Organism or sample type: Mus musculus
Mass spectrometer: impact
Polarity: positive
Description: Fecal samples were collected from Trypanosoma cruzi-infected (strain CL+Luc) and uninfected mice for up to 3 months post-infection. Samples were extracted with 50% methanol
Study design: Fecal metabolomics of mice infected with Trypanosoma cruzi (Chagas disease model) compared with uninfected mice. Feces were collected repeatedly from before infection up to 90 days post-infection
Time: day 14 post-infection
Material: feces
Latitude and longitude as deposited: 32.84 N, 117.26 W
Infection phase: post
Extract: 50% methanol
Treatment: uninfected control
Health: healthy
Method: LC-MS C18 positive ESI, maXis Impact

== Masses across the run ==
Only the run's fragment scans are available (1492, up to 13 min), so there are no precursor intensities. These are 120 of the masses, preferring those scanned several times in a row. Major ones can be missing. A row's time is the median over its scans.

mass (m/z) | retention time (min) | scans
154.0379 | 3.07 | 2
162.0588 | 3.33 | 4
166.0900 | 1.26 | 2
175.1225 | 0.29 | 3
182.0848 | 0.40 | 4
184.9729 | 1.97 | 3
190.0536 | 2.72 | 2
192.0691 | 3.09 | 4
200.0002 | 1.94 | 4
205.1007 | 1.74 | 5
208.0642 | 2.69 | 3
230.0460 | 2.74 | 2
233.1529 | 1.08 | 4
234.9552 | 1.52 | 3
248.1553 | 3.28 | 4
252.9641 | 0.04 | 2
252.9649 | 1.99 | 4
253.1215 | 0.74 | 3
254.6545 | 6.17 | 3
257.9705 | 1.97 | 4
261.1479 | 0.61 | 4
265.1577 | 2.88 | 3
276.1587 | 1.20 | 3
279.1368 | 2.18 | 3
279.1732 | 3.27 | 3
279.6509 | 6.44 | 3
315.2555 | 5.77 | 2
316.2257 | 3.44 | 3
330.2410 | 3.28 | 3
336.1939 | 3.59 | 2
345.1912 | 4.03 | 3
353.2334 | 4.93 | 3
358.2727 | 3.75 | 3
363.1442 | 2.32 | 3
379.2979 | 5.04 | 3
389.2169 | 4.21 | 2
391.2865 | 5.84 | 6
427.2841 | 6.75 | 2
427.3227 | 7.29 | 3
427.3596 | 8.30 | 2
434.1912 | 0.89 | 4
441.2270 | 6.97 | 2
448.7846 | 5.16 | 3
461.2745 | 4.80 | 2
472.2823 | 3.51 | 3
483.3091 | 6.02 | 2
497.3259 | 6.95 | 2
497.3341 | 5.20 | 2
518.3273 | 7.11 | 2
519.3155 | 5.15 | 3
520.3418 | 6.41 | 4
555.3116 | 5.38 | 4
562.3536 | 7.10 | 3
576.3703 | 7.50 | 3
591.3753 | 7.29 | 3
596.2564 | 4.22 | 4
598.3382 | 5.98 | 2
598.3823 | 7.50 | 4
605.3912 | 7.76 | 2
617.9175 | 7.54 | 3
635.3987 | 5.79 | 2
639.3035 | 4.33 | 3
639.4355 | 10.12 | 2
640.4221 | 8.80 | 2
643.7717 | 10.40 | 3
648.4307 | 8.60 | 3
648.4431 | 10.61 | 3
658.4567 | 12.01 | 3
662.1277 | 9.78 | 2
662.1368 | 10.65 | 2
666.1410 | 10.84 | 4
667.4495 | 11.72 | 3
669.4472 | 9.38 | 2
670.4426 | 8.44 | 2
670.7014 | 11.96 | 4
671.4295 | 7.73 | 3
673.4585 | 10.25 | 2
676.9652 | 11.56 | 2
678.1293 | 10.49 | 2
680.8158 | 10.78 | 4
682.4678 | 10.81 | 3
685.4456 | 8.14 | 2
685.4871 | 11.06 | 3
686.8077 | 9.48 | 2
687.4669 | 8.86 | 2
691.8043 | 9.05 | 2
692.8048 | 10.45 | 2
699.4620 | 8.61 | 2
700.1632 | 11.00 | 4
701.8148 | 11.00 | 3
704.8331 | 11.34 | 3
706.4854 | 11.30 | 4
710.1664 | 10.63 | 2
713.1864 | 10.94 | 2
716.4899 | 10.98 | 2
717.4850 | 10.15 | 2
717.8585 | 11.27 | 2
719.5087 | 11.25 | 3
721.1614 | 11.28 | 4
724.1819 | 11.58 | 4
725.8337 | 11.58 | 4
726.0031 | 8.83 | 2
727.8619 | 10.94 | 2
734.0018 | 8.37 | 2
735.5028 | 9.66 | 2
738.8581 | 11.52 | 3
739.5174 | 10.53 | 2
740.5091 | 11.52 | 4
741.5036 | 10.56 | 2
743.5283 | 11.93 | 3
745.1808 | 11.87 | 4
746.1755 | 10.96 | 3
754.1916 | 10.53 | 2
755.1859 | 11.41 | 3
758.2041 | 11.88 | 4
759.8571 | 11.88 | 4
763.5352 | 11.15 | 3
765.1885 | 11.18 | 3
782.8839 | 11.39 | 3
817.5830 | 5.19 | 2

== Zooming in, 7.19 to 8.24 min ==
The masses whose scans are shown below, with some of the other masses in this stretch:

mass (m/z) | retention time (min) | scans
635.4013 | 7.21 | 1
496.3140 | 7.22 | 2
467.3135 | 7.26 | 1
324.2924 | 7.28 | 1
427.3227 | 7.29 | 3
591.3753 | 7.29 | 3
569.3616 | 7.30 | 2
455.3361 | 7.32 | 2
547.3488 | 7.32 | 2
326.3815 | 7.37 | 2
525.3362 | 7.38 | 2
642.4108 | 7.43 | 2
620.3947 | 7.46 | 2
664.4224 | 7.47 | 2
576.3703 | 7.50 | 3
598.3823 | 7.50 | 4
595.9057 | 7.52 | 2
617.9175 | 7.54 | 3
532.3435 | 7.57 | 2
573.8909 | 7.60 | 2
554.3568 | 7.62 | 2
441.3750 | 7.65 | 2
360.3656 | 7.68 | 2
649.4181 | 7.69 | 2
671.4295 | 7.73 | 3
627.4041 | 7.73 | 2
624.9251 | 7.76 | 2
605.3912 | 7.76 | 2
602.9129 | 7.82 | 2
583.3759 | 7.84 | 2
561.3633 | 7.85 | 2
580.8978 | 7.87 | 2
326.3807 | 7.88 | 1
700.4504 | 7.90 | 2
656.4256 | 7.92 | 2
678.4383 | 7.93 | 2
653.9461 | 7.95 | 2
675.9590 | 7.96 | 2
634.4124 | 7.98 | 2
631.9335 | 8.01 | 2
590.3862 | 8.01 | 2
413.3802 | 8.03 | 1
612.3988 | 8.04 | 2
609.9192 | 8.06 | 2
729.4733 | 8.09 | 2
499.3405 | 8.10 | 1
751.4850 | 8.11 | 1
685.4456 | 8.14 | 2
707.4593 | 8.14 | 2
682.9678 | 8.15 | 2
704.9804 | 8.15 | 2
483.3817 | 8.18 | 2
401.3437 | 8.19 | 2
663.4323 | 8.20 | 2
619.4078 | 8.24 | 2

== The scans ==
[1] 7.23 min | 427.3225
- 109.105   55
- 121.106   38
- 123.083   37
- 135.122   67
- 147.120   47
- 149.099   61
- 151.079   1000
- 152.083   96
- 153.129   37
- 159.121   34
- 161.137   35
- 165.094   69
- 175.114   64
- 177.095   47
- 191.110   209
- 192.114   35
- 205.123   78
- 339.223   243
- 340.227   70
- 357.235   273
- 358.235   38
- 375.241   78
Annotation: Assigned ions: 205.123 C13H17O2+, 175.114 C12H15O+. Tentative composition C28H43O3+. Much of the strong signal is not assigned to this ion.

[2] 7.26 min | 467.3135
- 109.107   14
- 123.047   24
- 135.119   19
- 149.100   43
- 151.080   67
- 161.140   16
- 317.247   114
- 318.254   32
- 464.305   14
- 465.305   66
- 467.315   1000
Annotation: Tentative composition C28H44NaO4+. A better scan would help confirm this.

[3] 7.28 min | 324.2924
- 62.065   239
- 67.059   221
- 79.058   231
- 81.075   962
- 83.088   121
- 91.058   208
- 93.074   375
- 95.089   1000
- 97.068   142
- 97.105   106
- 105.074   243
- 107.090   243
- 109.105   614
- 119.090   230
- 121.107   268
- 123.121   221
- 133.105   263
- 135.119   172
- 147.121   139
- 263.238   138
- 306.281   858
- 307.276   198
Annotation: Losses from the precursor: H2O to 306.281. Assigned ions: 306.281 C20H36NO+, 135.119 C10H15+. Tentative composition C20H38NO2+. Much of the strong signal is not assigned to this ion.

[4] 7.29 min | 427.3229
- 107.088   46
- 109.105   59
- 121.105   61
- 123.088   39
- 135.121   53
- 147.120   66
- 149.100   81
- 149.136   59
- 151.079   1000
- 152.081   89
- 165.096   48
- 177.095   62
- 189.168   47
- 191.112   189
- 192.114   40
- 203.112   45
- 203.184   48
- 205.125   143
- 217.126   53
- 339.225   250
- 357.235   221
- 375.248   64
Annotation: Assigned ions: 205.125 C13H17O2+, 107.088 C8H11+. Tentative composition C28H43O3+. Much of the strong signal is not assigned to this ion.

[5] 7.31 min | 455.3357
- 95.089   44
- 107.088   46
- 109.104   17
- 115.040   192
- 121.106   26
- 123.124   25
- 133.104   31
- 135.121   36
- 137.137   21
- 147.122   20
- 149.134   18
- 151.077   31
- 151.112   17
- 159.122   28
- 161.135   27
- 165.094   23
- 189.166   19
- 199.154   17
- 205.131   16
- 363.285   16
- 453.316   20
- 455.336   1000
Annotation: Tentative composition C24H48NaO6+. A better scan would help confirm this.

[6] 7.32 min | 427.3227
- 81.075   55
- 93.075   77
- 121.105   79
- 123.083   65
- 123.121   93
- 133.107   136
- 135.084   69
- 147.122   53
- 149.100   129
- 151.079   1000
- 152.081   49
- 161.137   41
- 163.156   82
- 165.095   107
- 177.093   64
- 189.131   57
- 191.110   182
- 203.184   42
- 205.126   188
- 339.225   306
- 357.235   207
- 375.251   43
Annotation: Fragments: 177.093 C11H13O2+, 123.083 C8H11O+. Tentative composition C28H43O3+. Much of the strong signal is not assigned to this ion.

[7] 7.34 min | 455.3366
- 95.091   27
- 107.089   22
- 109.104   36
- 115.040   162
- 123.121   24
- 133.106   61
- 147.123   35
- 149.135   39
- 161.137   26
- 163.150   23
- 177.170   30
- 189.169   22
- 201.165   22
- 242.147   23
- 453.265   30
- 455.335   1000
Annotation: Tentative composition C24H48NaO6+. A better scan would help confirm this.

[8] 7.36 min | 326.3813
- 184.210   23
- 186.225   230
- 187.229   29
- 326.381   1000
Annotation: The ion is C22H48N+. A better scan would help confirm this.

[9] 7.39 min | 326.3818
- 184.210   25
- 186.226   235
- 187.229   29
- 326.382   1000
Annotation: Tentative composition C22H48N+. A better scan would help confirm this.

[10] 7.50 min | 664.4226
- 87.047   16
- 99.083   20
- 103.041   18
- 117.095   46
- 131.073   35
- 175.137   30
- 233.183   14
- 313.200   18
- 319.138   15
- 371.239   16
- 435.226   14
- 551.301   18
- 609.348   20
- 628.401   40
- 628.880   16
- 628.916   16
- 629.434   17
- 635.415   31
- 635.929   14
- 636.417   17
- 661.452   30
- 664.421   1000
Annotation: Losses from the precursor: 2 H2O to 628.401.

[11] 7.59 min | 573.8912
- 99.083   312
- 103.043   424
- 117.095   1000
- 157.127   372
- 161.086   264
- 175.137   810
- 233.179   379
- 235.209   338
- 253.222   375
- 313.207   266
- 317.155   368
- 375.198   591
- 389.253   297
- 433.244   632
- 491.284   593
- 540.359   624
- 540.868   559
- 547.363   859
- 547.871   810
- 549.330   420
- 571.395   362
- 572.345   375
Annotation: No confident match or formula.

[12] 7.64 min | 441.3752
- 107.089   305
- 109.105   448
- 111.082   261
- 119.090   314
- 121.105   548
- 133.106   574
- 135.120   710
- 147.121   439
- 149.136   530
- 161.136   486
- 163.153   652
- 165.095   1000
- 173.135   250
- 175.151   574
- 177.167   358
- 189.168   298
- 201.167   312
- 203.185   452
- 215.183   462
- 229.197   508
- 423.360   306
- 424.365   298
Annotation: Assigned ions: 423.360 C30H47O+, 229.197 C17H25+, 201.167 C15H21+, 173.135 C13H17+, 111.082 C7H11O+. Likely formula C30H48O2 ([M+H]+, ion C30H49O2+). Much of the strong signal is not assigned to this ion.

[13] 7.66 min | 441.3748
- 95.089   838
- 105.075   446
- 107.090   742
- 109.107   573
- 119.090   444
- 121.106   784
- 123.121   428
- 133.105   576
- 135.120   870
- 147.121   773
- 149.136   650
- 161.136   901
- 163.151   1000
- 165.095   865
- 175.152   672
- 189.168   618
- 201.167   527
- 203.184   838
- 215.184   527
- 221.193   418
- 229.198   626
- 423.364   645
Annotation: Losses from the precursor: H2O to 423.364. The ion is C30H49O2+. A better scan would help confirm this. Much of the strong signal is not assigned to this ion.

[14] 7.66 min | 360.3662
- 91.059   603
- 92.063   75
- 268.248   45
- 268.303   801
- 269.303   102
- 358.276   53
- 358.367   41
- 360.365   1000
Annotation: [M]+ of C25H46N; a weak lead is Cetalkonium, CCCCCCCCCCCCCCCC[N+](C)(C)Cc1ccccc1 or something close to it. Likely class: Benzene and substituted derivatives. A better scan would help confirm this.

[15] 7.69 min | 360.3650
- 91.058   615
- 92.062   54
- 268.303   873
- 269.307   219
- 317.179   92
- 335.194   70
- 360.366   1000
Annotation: Cetalkonium, CCCCCCCCCCCCCCCC[N+](C)(C)Cc1ccccc1 or a close isomer (C25H46N, [M]+).

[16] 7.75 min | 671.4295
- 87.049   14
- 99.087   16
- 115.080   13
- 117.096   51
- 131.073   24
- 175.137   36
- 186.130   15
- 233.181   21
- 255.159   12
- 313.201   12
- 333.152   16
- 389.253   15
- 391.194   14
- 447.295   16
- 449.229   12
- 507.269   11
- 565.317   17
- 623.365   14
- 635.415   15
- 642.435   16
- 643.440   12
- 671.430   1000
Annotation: Losses from the precursor: CO to 643.440.

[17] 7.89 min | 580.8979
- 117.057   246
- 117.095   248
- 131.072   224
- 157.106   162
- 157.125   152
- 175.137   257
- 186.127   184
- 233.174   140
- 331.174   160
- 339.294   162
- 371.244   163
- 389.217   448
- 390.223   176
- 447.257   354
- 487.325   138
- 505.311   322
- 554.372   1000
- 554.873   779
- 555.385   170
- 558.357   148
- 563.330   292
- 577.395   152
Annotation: No confident match or formula.

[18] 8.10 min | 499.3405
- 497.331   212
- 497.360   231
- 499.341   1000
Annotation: Likely formula C29H48O5 ([M+Na]+, ion C29H48NaO5+).

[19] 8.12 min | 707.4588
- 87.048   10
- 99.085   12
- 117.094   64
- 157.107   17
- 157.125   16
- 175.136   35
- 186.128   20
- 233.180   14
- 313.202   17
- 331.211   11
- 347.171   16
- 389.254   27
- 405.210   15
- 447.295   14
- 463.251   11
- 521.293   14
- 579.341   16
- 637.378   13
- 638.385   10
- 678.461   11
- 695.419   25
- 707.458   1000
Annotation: Tentative composition C34H68NaO13+. A better scan would help confirm this.

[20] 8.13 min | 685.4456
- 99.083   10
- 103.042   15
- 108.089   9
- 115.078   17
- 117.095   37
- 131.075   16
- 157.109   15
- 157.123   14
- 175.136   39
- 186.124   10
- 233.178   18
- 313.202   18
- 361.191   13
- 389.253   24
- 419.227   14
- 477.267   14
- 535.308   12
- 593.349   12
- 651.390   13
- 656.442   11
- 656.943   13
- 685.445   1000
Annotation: Unknown.

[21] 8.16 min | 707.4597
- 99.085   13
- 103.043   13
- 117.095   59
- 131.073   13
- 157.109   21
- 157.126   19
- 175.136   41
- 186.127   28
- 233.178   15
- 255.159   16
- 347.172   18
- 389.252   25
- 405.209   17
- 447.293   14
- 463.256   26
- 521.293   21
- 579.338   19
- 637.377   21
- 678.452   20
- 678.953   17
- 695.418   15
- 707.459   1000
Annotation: Tentative composition C34H68NaO13+. A better scan would help confirm this.

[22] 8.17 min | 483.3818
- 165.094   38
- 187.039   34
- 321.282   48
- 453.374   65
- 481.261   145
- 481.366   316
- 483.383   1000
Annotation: Losses from the precursor: CH2O to 453.374. Tentative composition C30H52NaO3+. A better scan would help confirm this.

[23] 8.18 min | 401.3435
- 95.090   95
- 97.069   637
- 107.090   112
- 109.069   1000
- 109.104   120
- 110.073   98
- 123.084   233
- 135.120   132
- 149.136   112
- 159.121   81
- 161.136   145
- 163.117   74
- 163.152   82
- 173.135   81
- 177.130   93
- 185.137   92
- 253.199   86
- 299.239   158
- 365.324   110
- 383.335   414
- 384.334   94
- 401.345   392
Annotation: Losses from the precursor: H2O to 383.335, 2 H2O to 365.324. Assigned ions: 383.335 C27H43O+, 365.324 C27H41+, 299.239 C21H31O+, 177.130 C12H17O+, 173.135 C13H17+. Likely formula C27H44O2 ([M+H]+, ion C27H45O2+). Much of the strong signal is not assigned to this ion.

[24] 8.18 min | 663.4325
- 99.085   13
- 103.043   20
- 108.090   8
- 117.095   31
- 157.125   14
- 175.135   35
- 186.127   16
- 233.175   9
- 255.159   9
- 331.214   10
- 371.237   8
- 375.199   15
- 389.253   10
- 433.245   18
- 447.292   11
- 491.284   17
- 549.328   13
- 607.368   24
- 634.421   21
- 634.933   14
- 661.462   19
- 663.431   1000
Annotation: Losses from the precursor: C4H8 to 607.368.

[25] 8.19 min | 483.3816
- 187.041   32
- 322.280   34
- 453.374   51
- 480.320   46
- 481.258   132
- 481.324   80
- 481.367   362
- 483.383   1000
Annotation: Losses from the precursor: CH2O to 453.374. Tentative composition C30H52NaO3+. A better scan would help confirm this.

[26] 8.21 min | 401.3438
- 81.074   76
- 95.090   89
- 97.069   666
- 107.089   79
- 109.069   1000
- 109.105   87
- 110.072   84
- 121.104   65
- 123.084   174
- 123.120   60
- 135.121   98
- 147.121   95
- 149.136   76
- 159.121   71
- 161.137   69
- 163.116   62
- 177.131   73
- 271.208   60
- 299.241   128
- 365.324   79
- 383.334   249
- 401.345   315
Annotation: Losses from the precursor: H2O to 383.334. Assigned ions: 383.334 C27H43O+, 299.241 C21H31O+. Likely formula C27H44O2 ([M+H]+, ion C27H45O2+). Much of the strong signal is not assigned to this ion.

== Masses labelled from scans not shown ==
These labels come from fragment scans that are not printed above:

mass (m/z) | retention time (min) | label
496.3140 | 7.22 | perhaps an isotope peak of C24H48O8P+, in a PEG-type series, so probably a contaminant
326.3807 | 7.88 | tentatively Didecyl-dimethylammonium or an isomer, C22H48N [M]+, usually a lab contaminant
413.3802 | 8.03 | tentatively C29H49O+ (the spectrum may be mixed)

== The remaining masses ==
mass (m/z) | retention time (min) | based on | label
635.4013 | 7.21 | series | likely an ethoxylated polymer, in a series with steps of C2H4O
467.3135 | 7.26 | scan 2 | tentatively C28H44NaO4+
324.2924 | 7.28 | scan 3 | tentatively C20H38NO2+ (the spectrum may be mixed)
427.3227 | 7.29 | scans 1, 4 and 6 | tentatively C28H43O3+ (the spectrum may be mixed)
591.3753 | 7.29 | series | likely an ethoxylated polymer, in a series with steps of C2H4O
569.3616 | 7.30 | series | likely an ethoxylated polymer, in a series with steps of C2H4O
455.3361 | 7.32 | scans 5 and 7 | tentatively C24H48NaO6+
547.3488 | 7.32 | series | likely an ethoxylated polymer, in a series with steps of C2H4O
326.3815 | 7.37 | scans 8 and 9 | probably C22H48N+
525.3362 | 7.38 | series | likely an ethoxylated polymer, in a series with steps of C2H4O
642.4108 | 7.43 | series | likely an ethoxylated polymer, in a series with steps of C2H4O
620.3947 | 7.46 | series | likely an ethoxylated polymer, in a series with steps of C2H4O
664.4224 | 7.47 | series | likely an ethoxylated polymer, in a series with steps of C2H4O
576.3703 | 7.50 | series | likely an ethoxylated polymer, in a series with steps of C2H4O
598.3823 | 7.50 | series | likely an ethoxylated polymer, in a series with steps of C2H4O
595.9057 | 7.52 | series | likely an ethoxylated polymer, in a series with steps of C2H4O
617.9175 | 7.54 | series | likely an ethoxylated polymer, in a series with steps of C2H4O
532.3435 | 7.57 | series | likely an ethoxylated polymer, in a series with steps of C2H4O
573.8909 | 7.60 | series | likely an ethoxylated polymer, in a series with steps of C2H4O
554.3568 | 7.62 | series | likely an ethoxylated polymer, in a series with steps of C2H4O
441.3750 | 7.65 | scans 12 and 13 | probably C30H48O2 [M+H]+ (the spectrum may be mixed)
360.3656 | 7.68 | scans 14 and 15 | likely Cetalkonium or an isomer, C25H46N [M]+, usually a lab contaminant
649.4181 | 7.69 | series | likely an ethoxylated polymer, in a series with steps of C2H4O
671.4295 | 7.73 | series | likely an ethoxylated polymer, in a series with steps of C2H4O
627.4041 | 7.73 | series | likely an ethoxylated polymer, in a series with steps of C2H4O
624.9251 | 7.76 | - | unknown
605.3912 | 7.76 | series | likely an ethoxylated polymer, in a series with steps of C2H4O
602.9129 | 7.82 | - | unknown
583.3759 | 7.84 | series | likely an ethoxylated polymer, in a series with steps of C2H4O
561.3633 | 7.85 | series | likely an ethoxylated polymer, in a series with steps of C2H4O
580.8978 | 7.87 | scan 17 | unknown
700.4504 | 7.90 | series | likely an ethoxylated polymer, in a series with steps of C2H4O
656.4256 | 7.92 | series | likely an ethoxylated polymer, in a series with steps of C2H4O
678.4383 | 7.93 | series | likely an ethoxylated polymer, in a series with steps of C2H4O
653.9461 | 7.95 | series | likely an ethoxylated polymer, in a series with steps of C2H4O
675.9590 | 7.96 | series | likely an ethoxylated polymer, in a series with steps of C2H4O
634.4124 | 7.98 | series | likely an ethoxylated polymer, in a series with steps of C2H4O
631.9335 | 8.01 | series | likely an ethoxylated polymer, in a series with steps of C2H4O
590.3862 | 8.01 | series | likely an ethoxylated polymer, in a series with steps of C2H4O
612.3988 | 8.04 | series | likely an ethoxylated polymer, in a series with steps of C2H4O
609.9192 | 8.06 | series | likely an ethoxylated polymer, in a series with steps of C2H4O
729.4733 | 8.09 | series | likely an ethoxylated polymer, in a series with steps of C2H4O
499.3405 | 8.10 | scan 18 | probably C29H48O5 [M+Na]+
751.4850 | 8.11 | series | likely an ethoxylated polymer, in a series with steps of C2H4O
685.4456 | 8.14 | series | likely an ethoxylated polymer, in a series with steps of C2H4O
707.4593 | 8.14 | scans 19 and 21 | tentatively C34H68NaO13+, in a PEG-type series, so probably a contaminant
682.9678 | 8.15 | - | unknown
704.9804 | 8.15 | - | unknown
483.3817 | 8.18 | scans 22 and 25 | tentatively C30H52NaO3+
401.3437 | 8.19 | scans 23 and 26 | probably C27H44O2 [M+H]+ (the spectrum may be mixed)
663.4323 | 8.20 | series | likely an ethoxylated polymer, in a series with steps of C2H4O
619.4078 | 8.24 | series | likely an ethoxylated polymer, in a series with steps of C2H4O